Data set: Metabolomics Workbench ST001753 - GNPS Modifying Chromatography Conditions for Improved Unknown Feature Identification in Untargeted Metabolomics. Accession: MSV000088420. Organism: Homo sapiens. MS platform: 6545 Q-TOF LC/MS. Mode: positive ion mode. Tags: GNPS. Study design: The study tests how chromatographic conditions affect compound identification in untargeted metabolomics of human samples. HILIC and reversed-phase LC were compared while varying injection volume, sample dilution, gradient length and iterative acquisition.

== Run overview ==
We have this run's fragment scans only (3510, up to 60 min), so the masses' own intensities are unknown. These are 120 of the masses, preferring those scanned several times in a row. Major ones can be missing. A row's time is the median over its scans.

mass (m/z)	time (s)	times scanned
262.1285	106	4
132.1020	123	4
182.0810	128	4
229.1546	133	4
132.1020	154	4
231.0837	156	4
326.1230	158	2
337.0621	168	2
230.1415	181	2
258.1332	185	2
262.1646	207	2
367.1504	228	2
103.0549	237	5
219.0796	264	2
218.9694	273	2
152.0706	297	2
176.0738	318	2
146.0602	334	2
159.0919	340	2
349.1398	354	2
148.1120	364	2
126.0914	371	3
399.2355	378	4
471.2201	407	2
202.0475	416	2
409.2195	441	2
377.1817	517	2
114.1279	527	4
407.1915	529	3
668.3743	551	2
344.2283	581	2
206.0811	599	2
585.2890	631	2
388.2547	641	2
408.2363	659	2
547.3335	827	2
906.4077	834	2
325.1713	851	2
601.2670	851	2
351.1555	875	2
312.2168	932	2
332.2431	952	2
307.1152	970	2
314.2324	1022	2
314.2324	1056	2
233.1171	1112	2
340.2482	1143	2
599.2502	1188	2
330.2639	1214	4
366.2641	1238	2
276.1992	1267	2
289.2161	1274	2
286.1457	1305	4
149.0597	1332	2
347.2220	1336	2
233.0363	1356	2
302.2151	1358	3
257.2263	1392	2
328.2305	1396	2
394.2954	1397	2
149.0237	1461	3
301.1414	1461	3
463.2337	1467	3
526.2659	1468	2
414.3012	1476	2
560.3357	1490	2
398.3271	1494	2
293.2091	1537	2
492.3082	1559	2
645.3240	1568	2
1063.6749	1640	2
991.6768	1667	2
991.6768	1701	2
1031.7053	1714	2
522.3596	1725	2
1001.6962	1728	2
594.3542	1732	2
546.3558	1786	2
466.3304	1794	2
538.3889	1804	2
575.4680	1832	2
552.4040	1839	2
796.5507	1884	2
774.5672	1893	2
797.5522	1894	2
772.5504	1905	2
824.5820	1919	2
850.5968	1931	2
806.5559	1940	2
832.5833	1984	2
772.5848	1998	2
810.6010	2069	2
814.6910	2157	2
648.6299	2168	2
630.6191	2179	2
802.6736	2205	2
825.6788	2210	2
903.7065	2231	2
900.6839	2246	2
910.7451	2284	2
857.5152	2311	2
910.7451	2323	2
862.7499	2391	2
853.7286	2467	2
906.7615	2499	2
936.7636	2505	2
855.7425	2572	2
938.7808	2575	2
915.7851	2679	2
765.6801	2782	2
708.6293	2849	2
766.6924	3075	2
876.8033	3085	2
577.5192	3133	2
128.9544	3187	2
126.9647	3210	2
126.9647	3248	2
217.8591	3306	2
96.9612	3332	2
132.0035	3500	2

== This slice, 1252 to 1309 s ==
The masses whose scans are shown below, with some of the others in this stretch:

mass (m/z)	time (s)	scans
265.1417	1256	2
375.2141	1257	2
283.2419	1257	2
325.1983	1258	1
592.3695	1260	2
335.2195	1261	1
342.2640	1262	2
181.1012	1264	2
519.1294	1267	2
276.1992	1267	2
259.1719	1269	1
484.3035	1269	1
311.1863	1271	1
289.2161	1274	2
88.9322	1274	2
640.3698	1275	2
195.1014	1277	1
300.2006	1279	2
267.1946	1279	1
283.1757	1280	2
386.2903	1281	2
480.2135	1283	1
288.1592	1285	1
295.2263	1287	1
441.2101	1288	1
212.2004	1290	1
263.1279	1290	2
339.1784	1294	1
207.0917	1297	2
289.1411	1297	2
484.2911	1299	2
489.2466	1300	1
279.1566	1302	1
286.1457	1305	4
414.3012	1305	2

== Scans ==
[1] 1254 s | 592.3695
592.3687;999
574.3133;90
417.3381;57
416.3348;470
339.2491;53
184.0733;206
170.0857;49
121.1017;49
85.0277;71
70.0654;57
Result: Mass differences fit C6H8O6 to 416.3348. By mass alone: 121.1017 C9H13+, 85.0277 C4H5O2+, 70.0654 C4H8N+.

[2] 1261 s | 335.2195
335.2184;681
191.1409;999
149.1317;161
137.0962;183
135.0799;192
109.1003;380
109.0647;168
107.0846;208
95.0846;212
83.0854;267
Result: By mass alone: 149.1317 C11H17+, 137.0962 C9H13O+, 109.1003 C8H13+, 107.0846 C8H11+, 95.0846 C7H11+, 83.0854 C6H11+. Ranked ion formulas (unconfirmed): C18H32NaO4+ 0.11.

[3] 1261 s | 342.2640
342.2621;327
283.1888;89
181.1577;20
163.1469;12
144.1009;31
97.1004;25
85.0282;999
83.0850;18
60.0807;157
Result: CAR 12:1, C19H35NO4, [M+H]+; acylcarnitine by its class-specific fragments. The chain is known only by its carbons and double bonds.
Peak formulas, by exact mass:
m/z 342.2621 C19H36NO4+ (precursor)
m/z 283.1888 C16H27O4+ loss of C3H9N
m/z 85.0282 C4H5O2+
m/z 60.0807 C3H10N+

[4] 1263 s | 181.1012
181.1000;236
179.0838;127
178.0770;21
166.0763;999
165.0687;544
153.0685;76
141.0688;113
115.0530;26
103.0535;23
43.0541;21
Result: Ion formula C14H13+; adduct and structure open.
Peak formulas, by exact mass:
m/z 181.1000 C14H13+ (precursor)
m/z 166.0763 C13H10+•
m/z 165.0687 C13H9+ loss of CH4
m/z 141.0688 C11H9+ loss of C3H4

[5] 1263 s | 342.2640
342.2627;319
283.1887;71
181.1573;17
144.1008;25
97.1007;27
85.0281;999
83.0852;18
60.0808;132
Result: acylcarnitine; CAR 12:1; C19H35NO4; [M+H]+. The chain is known only by its carbons and double bonds.
Peak formulas, by exact mass:
m/z 342.2627 C19H36NO4+ (precursor)
m/z 283.1887 C16H27O4+ loss of C3H9N
m/z 85.0281 C4H5O2+
m/z 60.0808 C3H10N+

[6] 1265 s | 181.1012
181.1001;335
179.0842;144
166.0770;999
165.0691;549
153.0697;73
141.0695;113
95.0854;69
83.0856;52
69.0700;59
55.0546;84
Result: Ion formula C14H13+; adduct and structure open.
Peak formulas, by exact mass:
m/z 181.1001 C14H13+ (precursor)
m/z 166.0770 C13H10+•
m/z 165.0691 C13H9+ loss of CH4
m/z 153.0697 C12H9+ loss of C2H4
m/z 141.0695 C11H9+ loss of C3H4
m/z 55.0546 C4H7+ loss of C10H6

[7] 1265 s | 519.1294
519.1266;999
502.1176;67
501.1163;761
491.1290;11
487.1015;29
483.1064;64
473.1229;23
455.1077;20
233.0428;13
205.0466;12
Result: C28H23O10+; most likely C28H22O10 as [M+H]+. No structure assigned.
Structure candidates for C28H22O10 [M+H]+, most likely first:
16% Aschernaphthopyrone a, CC1Cc2cc3c(-c4c(O)cc(O)c5c(O)c6c(cc45)CC(C)OC6=O)c(O)cc(O)c3c(O)c2C(=O)O1
13% Aschernaphthopyrone b, CC1Cc2cc3cc(O)c(-c4c(O)cc5cc6c(c(O)c5c4O)C(=O)OC(C)C6)c(O)c3c(O)c2C(=O)O1
71% not listed
Peak formulas, by exact mass:
m/z 519.1266 C28H23O10+ (precursor)
m/z 501.1163 C28H21O9+ loss of H2O
m/z 483.1064 C28H19O8+ loss of 2 H2O

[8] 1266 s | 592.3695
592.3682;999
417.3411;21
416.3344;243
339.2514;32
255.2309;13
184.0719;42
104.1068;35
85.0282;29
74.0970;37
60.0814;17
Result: Mass differences fit C6H8O6 to 416.3344. By mass alone: 104.1068 C5H14NO+, 85.0282 C4H5O2+, 74.0970 C4H12N+, 60.0814 C3H10N+.

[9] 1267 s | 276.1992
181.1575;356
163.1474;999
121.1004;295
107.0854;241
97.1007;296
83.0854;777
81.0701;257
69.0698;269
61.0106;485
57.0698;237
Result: Ranked ion formulas (unconfirmed): C14H30NO2S+ 0.81. If right, neutral C14H29NO2S, [M+H]+. If C14H30NO2S+: fragments: 181.1575 C12H21O+, 163.1474 C12H19+, 121.1004 C9H13+, 107.0854 C8H11+, 97.1007 C7H13+, 83.0854 C6H11+, 81.0701 C6H9+, 69.0698 C5H9+, 61.0106 C2H5S+, 57.0698 C4H9+.

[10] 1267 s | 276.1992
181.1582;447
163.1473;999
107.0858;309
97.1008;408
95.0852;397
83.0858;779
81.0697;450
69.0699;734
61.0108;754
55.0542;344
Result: Ranked ion formulas (unconfirmed): C14H30NO2S+ 0.82. If right, neutral C14H29NO2S, [M+H]+. If C14H30NO2S+: peaks explained: 181.1582 C12H21O+, 163.1473 C12H19+, 107.0858 C8H11+, 97.1008 C7H13+, 95.0852 C7H11+, 83.0858 C6H11+, 81.0697 C6H9+, 69.0699 C5H9+, 61.0108 C2H5S+, 55.0542 C4H7+.

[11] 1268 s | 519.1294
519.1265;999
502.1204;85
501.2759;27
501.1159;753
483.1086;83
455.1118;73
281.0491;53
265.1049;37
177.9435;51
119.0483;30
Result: C28H23O10+; most likely C28H22O10 as [M+H]+. No structure assigned.
Structure candidates for C28H22O10 [M+H]+, most likely first:
15% Aschernaphthopyrone a, CC1Cc2cc3c(-c4c(O)cc(O)c5c(O)c6c(cc45)CC(C)OC6=O)c(O)cc(O)c3c(O)c2C(=O)O1
13% Aschernaphthopyrone b, CC1Cc2cc3cc(O)c(-c4c(O)cc5cc6c(c(O)c5c4O)C(=O)OC(C)C6)c(O)c3c(O)c2C(=O)O1
72% not listed
Peak formulas, by exact mass:
m/z 519.1265 C28H23O10+ (precursor)
m/z 501.1159 C28H21O9+ loss of H2O
m/z 483.1086 C28H19O8+ loss of 2 H2O
m/z 455.1118 C27H19O7+ loss of CH2O2 + H2O
m/z 281.0491 C9H13O10+

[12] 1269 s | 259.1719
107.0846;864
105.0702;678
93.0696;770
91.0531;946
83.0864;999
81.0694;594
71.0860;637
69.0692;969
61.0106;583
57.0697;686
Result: By mass alone: 83.0864 C6H11+, 81.0694 C6H9+, 71.0860 C5H11+, 69.0692 C5H9+, 57.0697 C4H9+.

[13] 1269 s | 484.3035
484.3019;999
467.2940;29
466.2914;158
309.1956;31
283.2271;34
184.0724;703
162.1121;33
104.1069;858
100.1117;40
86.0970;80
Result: A weak lead: LPC 14:0;O, C22H46NO8P, [M+H]+.
Peak formulas, by exact mass:
m/z 484.3019 C22H47NO8P+ (precursor)
m/z 466.2914 C22H45NO7P+ loss of H2O
m/z 184.0724 C5H15NO4P+
m/z 104.1069 C5H14NO+
m/z 100.1117 C6H14N+
m/z 86.0970 C5H12N+

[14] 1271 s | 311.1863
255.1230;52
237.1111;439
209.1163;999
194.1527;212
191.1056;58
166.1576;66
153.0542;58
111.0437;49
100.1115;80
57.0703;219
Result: Tentative composition C17H27O5+. The call may need more than this one scan.
Peak formulas, by exact mass:
m/z 255.1230 C13H19O5+ loss of C4H8
m/z 237.1111 C13H17O4+ loss of C4H10O
m/z 209.1163 C12H17O3+ loss of C5H10O2
m/z 191.1056 C12H15O2+ loss of C5H12O3
m/z 153.0542 C8H9O3+ loss of C9H18O2
m/z 111.0437 C6H7O2+
m/z 57.0703 C4H9+

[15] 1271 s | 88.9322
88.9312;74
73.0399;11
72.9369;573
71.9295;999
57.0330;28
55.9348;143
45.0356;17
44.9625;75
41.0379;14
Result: Likely inorganic or metal-containing ion.

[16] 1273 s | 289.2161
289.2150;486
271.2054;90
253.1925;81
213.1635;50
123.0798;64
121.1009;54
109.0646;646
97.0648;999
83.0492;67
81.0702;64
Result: Level 2: Testosterone | C19H28O2 | [M+H]+ | CC12CCC(=O)C=C1CCC1C2CCC2(C)C(O)CCC12.
Peak formulas, by exact mass:
m/z 289.2150 C19H29O2+ (precursor)
m/z 271.2054 C19H27O+ loss of H2O
m/z 213.1635 C16H21+ loss of C3H8O2
m/z 123.0798 C8H11O+ loss of C11H18O
m/z 121.1009 C9H13+ loss of C10H16O2
m/z 109.0646 C7H9O+ loss of C12H20O
m/z 97.0648 C6H9O+ loss of C13H20O
m/z 83.0492 C5H7O+
m/z 81.0702 C6H9+

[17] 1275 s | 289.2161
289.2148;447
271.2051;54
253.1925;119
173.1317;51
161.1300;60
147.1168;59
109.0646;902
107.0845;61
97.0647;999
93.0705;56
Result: Tentatively Testosterone, CC12CCC(=O)C=C1CCC1C2CCC2(C)C(O)CCC12 (C19H28O2, [M+H]+). Likely class: Steroids and steroid derivatives.
Structure candidates for C19H28O2 [M+H]+, most likely first:
61% Testosterone, CC12CCC(=O)C=C1CCC1C2CCC2(C)C(O)CCC12
4% CC1CC2C(CCC3=CC(=O)CCC32C)C2CCC(O)C12
35% not listed
Peak formulas, by exact mass:
m/z 289.2148 C19H29O2+ (precursor)
m/z 271.2051 C19H27O+ loss of H2O
m/z 173.1317 C13H17+ loss of C6H12O2
m/z 147.1168 C11H15+ loss of C8H14O2
m/z 109.0646 C7H9O+ loss of C12H20O
m/z 107.0845 C8H11+ loss of C11H18O2
m/z 97.0647 C6H9O+ loss of C13H20O
m/z 93.0705 C7H9+ loss of C12H20O2

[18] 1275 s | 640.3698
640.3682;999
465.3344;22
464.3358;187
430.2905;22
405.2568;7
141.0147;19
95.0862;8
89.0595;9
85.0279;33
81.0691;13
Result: Mass differences fit C6H8O6 to 464.3358. By mass alone: 85.0279 C4H5O2+, 81.0691 C6H9+.

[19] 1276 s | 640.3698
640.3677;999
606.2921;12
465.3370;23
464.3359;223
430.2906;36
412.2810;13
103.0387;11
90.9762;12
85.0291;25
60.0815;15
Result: Mass differences fit C6H8O6 to 464.3359. By mass alone: 103.0387 C4H7O3+, 85.0291 C4H5O2+, 60.0815 C3H10N+.

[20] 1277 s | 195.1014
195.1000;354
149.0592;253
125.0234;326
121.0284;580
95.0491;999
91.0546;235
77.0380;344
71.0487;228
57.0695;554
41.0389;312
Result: C11H15O3+; most likely C11H14O3 as [M+H]+. No structure assigned. Likely class: Benzene and substituted derivatives.
Structure candidates for C11H14O3 [M+H]+, most likely first:
20% Isobutyl 4-hydroxybenzoate, CC(C)COC(=O)c1ccc(O)cc1
7% 4-Butoxybenzoic acid, CCCCOc1ccc(C(=O)O)cc1
4% Butyl paraben, CCCCOC(=O)c1ccc(O)cc1
69% not listed
Peak formulas, by exact mass:
m/z 195.1000 C11H15O3+ (precursor)
m/z 149.0592 C9H9O2+ loss of C2H6O
m/z 125.0234 C6H5O3+ loss of C5H10
m/z 121.0284 C7H5O2+ loss of C4H10O
m/z 95.0491 C6H7O+ loss of C5H8O2
m/z 91.0546 C7H7+ loss of C4H8O3
m/z 77.0380 C6H5+ loss of C5H10O3
m/z 71.0487 C4H7O+ loss of C7H8O2
m/z 57.0695 C4H9+ loss of C7H6O3
m/z 41.0389 C3H5+ loss of C8H10O3

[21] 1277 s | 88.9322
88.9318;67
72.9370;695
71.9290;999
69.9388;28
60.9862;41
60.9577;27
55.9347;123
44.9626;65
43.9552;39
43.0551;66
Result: Likely inorganic or metal-containing ion.

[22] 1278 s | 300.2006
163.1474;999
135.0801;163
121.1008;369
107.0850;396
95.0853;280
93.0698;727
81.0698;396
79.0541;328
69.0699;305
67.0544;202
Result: Ion formula C16H30NO2S+; adduct and structure open.
Peak formulas, by exact mass:
m/z 163.1474 C12H19+ loss of C4H11NO2S
m/z 135.0801 C9H11O+
m/z 121.1008 C9H13+ loss of C7H17NO2S
m/z 107.0850 C8H11+ loss of C8H19NO2S
m/z 95.0853 C7H11+
m/z 93.0698 C7H9+
m/z 81.0698 C6H9+
m/z 79.0541 C6H7+
m/z 69.0699 C5H9+
m/z 67.0544 C5H7+

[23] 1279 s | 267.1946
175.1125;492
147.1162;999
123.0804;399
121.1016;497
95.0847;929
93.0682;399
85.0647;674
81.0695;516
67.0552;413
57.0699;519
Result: C16H27O3+; most likely C16H26O3 as [M+H]+. No structure assigned.
Peak formulas, by exact mass:
m/z 147.1162 C11H15+ loss of C5H12O3
m/z 123.0804 C8H11O+ loss of C8H16O2
m/z 121.1016 C9H13+ loss of C7H14O3
m/z 95.0847 C7H11+ loss of C9H16O3
m/z 85.0647 C5H9O+ loss of C11H18O2
m/z 81.0695 C6H9+ loss of C10H18O3
m/z 57.0699 C4H9+

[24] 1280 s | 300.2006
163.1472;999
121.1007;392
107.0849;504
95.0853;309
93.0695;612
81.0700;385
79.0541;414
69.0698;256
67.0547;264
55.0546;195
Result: Ion formula C16H30NO2S+; adduct and structure open.
Peak formulas, by exact mass:
m/z 163.1472 C12H19+ loss of C4H11NO2S
m/z 121.1007 C9H13+ loss of C7H17NO2S
m/z 107.0849 C8H11+ loss of C8H19NO2S
m/z 95.0853 C7H11+
m/z 93.0695 C7H9+
m/z 81.0700 C6H9+
m/z 79.0541 C6H7+
m/z 69.0698 C5H9+
m/z 67.0547 C5H7+
m/z 55.0546 C4H7+

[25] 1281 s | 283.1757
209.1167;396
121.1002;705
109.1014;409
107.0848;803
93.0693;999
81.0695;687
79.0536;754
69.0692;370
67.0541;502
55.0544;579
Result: [M+H]+ of C12H26O7, probably Hexaethylene glycol, OCCOCCOCCOCCOCCOCCO. A better scan would help confirm this.
Structure candidates for C12H26O7 [M+H]+, most likely first:
82% Hexaethylene glycol, OCCOCCOCCOCCOCCOCCO
18% not listed
Peak formulas, by exact mass:
m/z 121.1002 C9H13+
m/z 109.1014 C8H13+
m/z 107.0848 C8H11+
m/z 93.0693 C7H9+
m/z 81.0695 C6H9+
m/z 79.0536 C6H7+
m/z 69.0692 C5H9+
m/z 67.0541 C5H7+
m/z 55.0544 C4H7+

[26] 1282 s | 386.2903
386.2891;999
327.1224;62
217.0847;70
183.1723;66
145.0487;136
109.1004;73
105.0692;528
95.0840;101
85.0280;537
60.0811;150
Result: Lipid: CAR 14:1;O (C21H39NO5, [M+H]+). Only the carbons, unsaturation and extra oxygens of the chain are known.
Peak formulas, by exact mass:
m/z 386.2891 C21H40NO5+ (precursor)
m/z 145.0487 C6H9O4+
m/z 109.1004 C8H13+
m/z 105.0692 C8H9+
m/z 85.0280 C4H5O2+
m/z 60.0811 C3H10N+

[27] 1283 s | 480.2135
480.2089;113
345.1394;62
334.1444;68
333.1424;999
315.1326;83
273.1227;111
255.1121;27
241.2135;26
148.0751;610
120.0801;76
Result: Tentative composition C26H30N3O6+.
Peak formulas, by exact mass:
m/z 480.2089 C26H30N3O6+ (precursor)
m/z 345.1394 C25H17N2+
m/z 333.1424 C17H21N2O5+ loss of C9H9NO
m/z 315.1326 C17H19N2O4+ loss of C9H11NO2
m/z 273.1227 C15H17N2O3+
m/z 148.0751 C9H10NO+
m/z 120.0801 C8H10N+

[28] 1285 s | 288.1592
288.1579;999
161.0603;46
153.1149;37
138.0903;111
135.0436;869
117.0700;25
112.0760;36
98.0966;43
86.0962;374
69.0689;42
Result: C17H21NO3, seen as [M+H]+. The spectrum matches Piperanine, O=C(C=CCCc1ccc2c(c1)OCO2)N1CCCCC1 (MSI level 2).
Peak formulas, by exact mass:
m/z 288.1579 C17H22NO3+ (precursor)
m/z 161.0603 C10H9O2+ loss of C7H13NO
m/z 138.0903 C8H12NO+ from *C=CC(=O)N1CCCCC1
m/z 135.0436 C8H7O2+ methylenedioxybenzyl or methoxybenzoyl
m/z 117.0700 C9H9+ loss of C8H13NO3
m/z 112.0760 C6H10NO+ from *C(=O)N1CCCCC1
m/z 98.0966 C6H12N+ loss of C11H10O3
m/z 86.0962 C5H12N+ from *N1CCCCC1
m/z 69.0689 C5H9+

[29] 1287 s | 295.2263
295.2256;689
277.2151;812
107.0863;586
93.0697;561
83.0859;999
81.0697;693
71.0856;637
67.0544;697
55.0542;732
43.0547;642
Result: Ion formula C18H31O3+; adduct and structure open.
Peak formulas, by exact mass:
m/z 295.2256 C18H31O3+ (precursor)
m/z 277.2151 C18H29O2+ loss of H2O
m/z 107.0863 C8H11+ loss of C10H20O3
m/z 93.0697 C7H9+
m/z 83.0859 C6H11+
m/z 81.0697 C6H9+
m/z 71.0856 C5H11+
m/z 67.0544 C5H7+
m/z 55.0542 C4H7+
m/z 43.0547 C3H7+

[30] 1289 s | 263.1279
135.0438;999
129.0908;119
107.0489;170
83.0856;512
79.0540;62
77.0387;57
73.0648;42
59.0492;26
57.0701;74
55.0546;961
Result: Ion formula C15H19O4+; adduct and structure open.
Peak formulas, by exact mass:
m/z 135.0438 C8H7O2+ loss of C7H12O2
m/z 129.0908 C7H13O2+ loss of C8H6O2
m/z 107.0489 C7H7O+ loss of C8H12O3
m/z 83.0856 C6H11+ loss of C9H8O4
m/z 79.0540 C6H7+ loss of C9H12O4
m/z 77.0387 C6H5+ loss of C9H14O4
m/z 73.0648 C4H9O+ loss of C11H10O3
m/z 57.0701 C4H9+
m/z 55.0546 C4H7+

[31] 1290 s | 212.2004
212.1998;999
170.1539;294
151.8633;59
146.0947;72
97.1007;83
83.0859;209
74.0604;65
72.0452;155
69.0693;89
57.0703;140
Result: Tentatively N-Ethyl-4-menthane-3-carboxamide, CCNC(=O)C1CC(C)CCC1C(C)C (C13H25NO, [M+H]+).
Structure candidates for C13H25NO [M+H]+, most likely first:
58% N-Ethyl-4-menthane-3-carboxamide, CCNC(=O)C1CC(C)CCC1C(C)C
42% not listed
Peak formulas, by exact mass:
m/z 212.1998 C13H26NO+ (precursor)
m/z 170.1539 C10H20NO+ loss of C3H6
m/z 97.1007 C7H13+ loss of C6H13NO
m/z 83.0859 C6H11+ loss of C7H15NO
m/z 74.0604 C3H8NO+ loss of C10H18
m/z 72.0452 C3H6NO+ loss of C10H20
m/z 69.0693 C5H9+ loss of C8H17NO
m/z 57.0703 C4H9+ loss of C9H17NO

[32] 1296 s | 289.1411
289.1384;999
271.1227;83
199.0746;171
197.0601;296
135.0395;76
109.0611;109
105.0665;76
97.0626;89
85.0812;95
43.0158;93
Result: Tentative composition C15H22NaO4+.

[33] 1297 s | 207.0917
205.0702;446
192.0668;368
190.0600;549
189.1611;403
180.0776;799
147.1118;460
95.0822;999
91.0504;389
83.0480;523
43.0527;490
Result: By mass alone: 147.1118 C6H15N2O2+.

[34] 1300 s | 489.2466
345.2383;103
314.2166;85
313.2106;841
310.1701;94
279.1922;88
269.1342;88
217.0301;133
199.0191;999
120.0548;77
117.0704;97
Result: By mass alone: 120.0548 C6H6N3+, 117.0704 C9H9+.

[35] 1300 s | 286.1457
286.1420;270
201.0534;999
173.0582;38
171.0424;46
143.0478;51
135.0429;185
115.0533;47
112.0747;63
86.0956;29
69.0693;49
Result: Level 2: Piperine | C17H19NO3 | [M+H]+ | O=C(C=CC=Cc1ccc2c(c1)OCO2)N1CCCCC1.
Peak formulas, by exact mass:
m/z 286.1420 C17H20NO3+ (precursor)
m/z 201.0534 C12H9O3+ from *C(=O)C=CC=Cc1ccc2c(c1)OCO2
m/z 173.0582 C11H9O2+ from *C=CC=Cc1ccc2c(c1)OCO2
m/z 143.0478 C10H7O+ loss of C7H13NO2
m/z 135.0429 C8H7O2+ loss of C9H13NO
m/z 115.0533 C9H7+ loss of C8H13NO3
m/z 112.0747 C6H10NO+ from *C(=O)N1CCCCC1
m/z 86.0956 C5H12N+ from *N1CCCCC1
m/z 69.0693 C5H9+

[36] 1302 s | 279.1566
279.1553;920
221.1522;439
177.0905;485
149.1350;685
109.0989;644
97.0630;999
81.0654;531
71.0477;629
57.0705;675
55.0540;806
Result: Tentative composition C14H24NaO4+.
Peak formulas, by exact mass:
m/z 279.1553 C14H24NaO4+ (precursor)
m/z 177.0905 C11H13O2+
m/z 97.0630 C4H10NaO+ loss of C10H14O3
m/z 57.0705 C4H9+
m/z 55.0540 C4H7+

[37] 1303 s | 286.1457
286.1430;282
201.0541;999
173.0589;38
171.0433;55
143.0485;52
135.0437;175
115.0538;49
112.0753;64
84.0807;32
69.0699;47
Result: C17H19NO3, seen as [M+H]+. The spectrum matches Piperine, c12cc(C=CC=CC(=O)N3CCCCC3)ccc1OCO2 (MSI level 2).
Peak formulas, by exact mass:
m/z 286.1430 C17H20NO3+ (precursor)
m/z 201.0541 C12H9O3+ from *C(=O)C=CC=Cc1ccc2c(c1)OCO2
m/z 173.0589 C11H9O2+ from *C=CC=Cc1ccc2c(c1)OCO2
m/z 171.0433 C11H7O2+ loss of C6H13NO
m/z 143.0485 C10H7O+ loss of C7H13NO2
m/z 135.0437 C8H7O2+ loss of C9H13NO
m/z 115.0538 C9H7+ loss of C8H13NO3
m/z 112.0753 C6H10NO+ from *C(=O)N1CCCCC1
m/z 84.0807 C5H10N+ tetrahydropyridinium (piperidine type)
m/z 69.0699 C5H9+

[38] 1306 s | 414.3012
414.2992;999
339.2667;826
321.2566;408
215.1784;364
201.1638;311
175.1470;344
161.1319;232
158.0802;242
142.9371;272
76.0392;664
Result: Ion formula C26H40NO3+; adduct and structure open. Likely class: Steroids and steroid derivatives.
Peak formulas, by exact mass:
m/z 414.2992 C26H40NO3+ (precursor)
m/z 339.2667 C24H35O+ loss of C2H5NO2
m/z 321.2566 C24H33+ loss of C2H7NO3
m/z 215.1784 C16H23+ loss of C10H17NO3
m/z 201.1638 C15H21+
m/z 175.1470 C13H19+
m/z 161.1319 C12H17+
m/z 158.0802 C7H12NO3+
m/z 76.0392 C2H6NO2+

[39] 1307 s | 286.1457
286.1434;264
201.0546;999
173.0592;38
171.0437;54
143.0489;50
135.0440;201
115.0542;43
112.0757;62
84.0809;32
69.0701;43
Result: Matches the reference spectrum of Piperine. Formula C17H19NO3, ion [M+H]+, structure O=C(C=CC=Cc1ccc2c(c1)OCO2)N1CCCCC1.
Peak formulas, by exact mass:
m/z 286.1434 C17H20NO3+ (precursor)
m/z 201.0546 C12H9O3+ from *C(=O)C=CC=Cc1ccc2c(c1)OCO2
m/z 173.0592 C11H9O2+ from *C=CC=Cc1ccc2c(c1)OCO2
m/z 171.0437 C11H7O2+ loss of C6H13NO
m/z 143.0489 C10H7O+ loss of C7H13NO2
m/z 135.0440 C8H7O2+ loss of C9H13NO
m/z 115.0542 C9H7+ loss of C8H13NO3
m/z 112.0757 C6H10NO+ from *C(=O)N1CCCCC1
m/z 84.0809 C5H10N+ tetrahydropyridinium (piperidine type)
m/z 69.0701 C5H9+

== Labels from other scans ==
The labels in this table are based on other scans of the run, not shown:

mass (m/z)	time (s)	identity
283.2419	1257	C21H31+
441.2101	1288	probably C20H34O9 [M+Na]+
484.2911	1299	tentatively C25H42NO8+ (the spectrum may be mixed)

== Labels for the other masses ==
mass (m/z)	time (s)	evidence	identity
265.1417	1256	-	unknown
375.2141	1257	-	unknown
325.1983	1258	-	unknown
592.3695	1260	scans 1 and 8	unknown
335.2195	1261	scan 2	unknown
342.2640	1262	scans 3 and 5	CAR 12:1, C19H35NO4 [M+H]+
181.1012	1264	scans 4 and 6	C14H13+
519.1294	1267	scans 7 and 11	probably C28H22O10 [M+H]+
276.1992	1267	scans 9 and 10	unknown
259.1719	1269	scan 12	unknown
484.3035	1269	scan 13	tentatively LPC 14:0;O, C22H46NO8P [M+H]+
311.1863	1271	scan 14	tentatively C17H27O5+
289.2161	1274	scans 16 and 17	putatively Testosterone, C19H28O2 [M+H]+
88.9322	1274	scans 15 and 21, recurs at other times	probably an inorganic or metal-containing ion (perhaps background, or a peak's tail)
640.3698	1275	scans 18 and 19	unknown
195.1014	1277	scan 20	probably C11H14O3 [M+H]+
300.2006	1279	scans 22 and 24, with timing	C16H30NO2S+, though it may just be [M+NH4]+ of the molecule that gives 283.1757 (likely Hexaethylene glycol), usually a lab contaminant
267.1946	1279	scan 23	probably C16H26O3 [M+H]+
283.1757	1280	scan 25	likely Hexaethylene glycol, C12H26O7 [M+H]+, usually a lab contaminant
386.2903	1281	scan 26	CAR 14:1;O, C21H39NO5 [M+H]+
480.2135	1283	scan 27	tentatively C26H30N3O6+
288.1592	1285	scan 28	putatively Piperanine, C17H21NO3 [M+H]+
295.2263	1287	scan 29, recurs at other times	C18H31O3+ (perhaps background, or a peak's tail)
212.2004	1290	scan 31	tentatively N-Ethyl-4-menthane-3-carboxamide, C13H25NO [M+H]+
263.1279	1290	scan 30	C15H19O4+
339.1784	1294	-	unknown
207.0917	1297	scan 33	unknown
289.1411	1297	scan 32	tentatively C15H22NaO4+
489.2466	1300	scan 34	unknown
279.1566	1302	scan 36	tentatively C14H24NaO4+
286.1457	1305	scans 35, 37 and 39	putatively Piperine, C17H19NO3 [M+H]+
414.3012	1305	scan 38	C26H40NO3+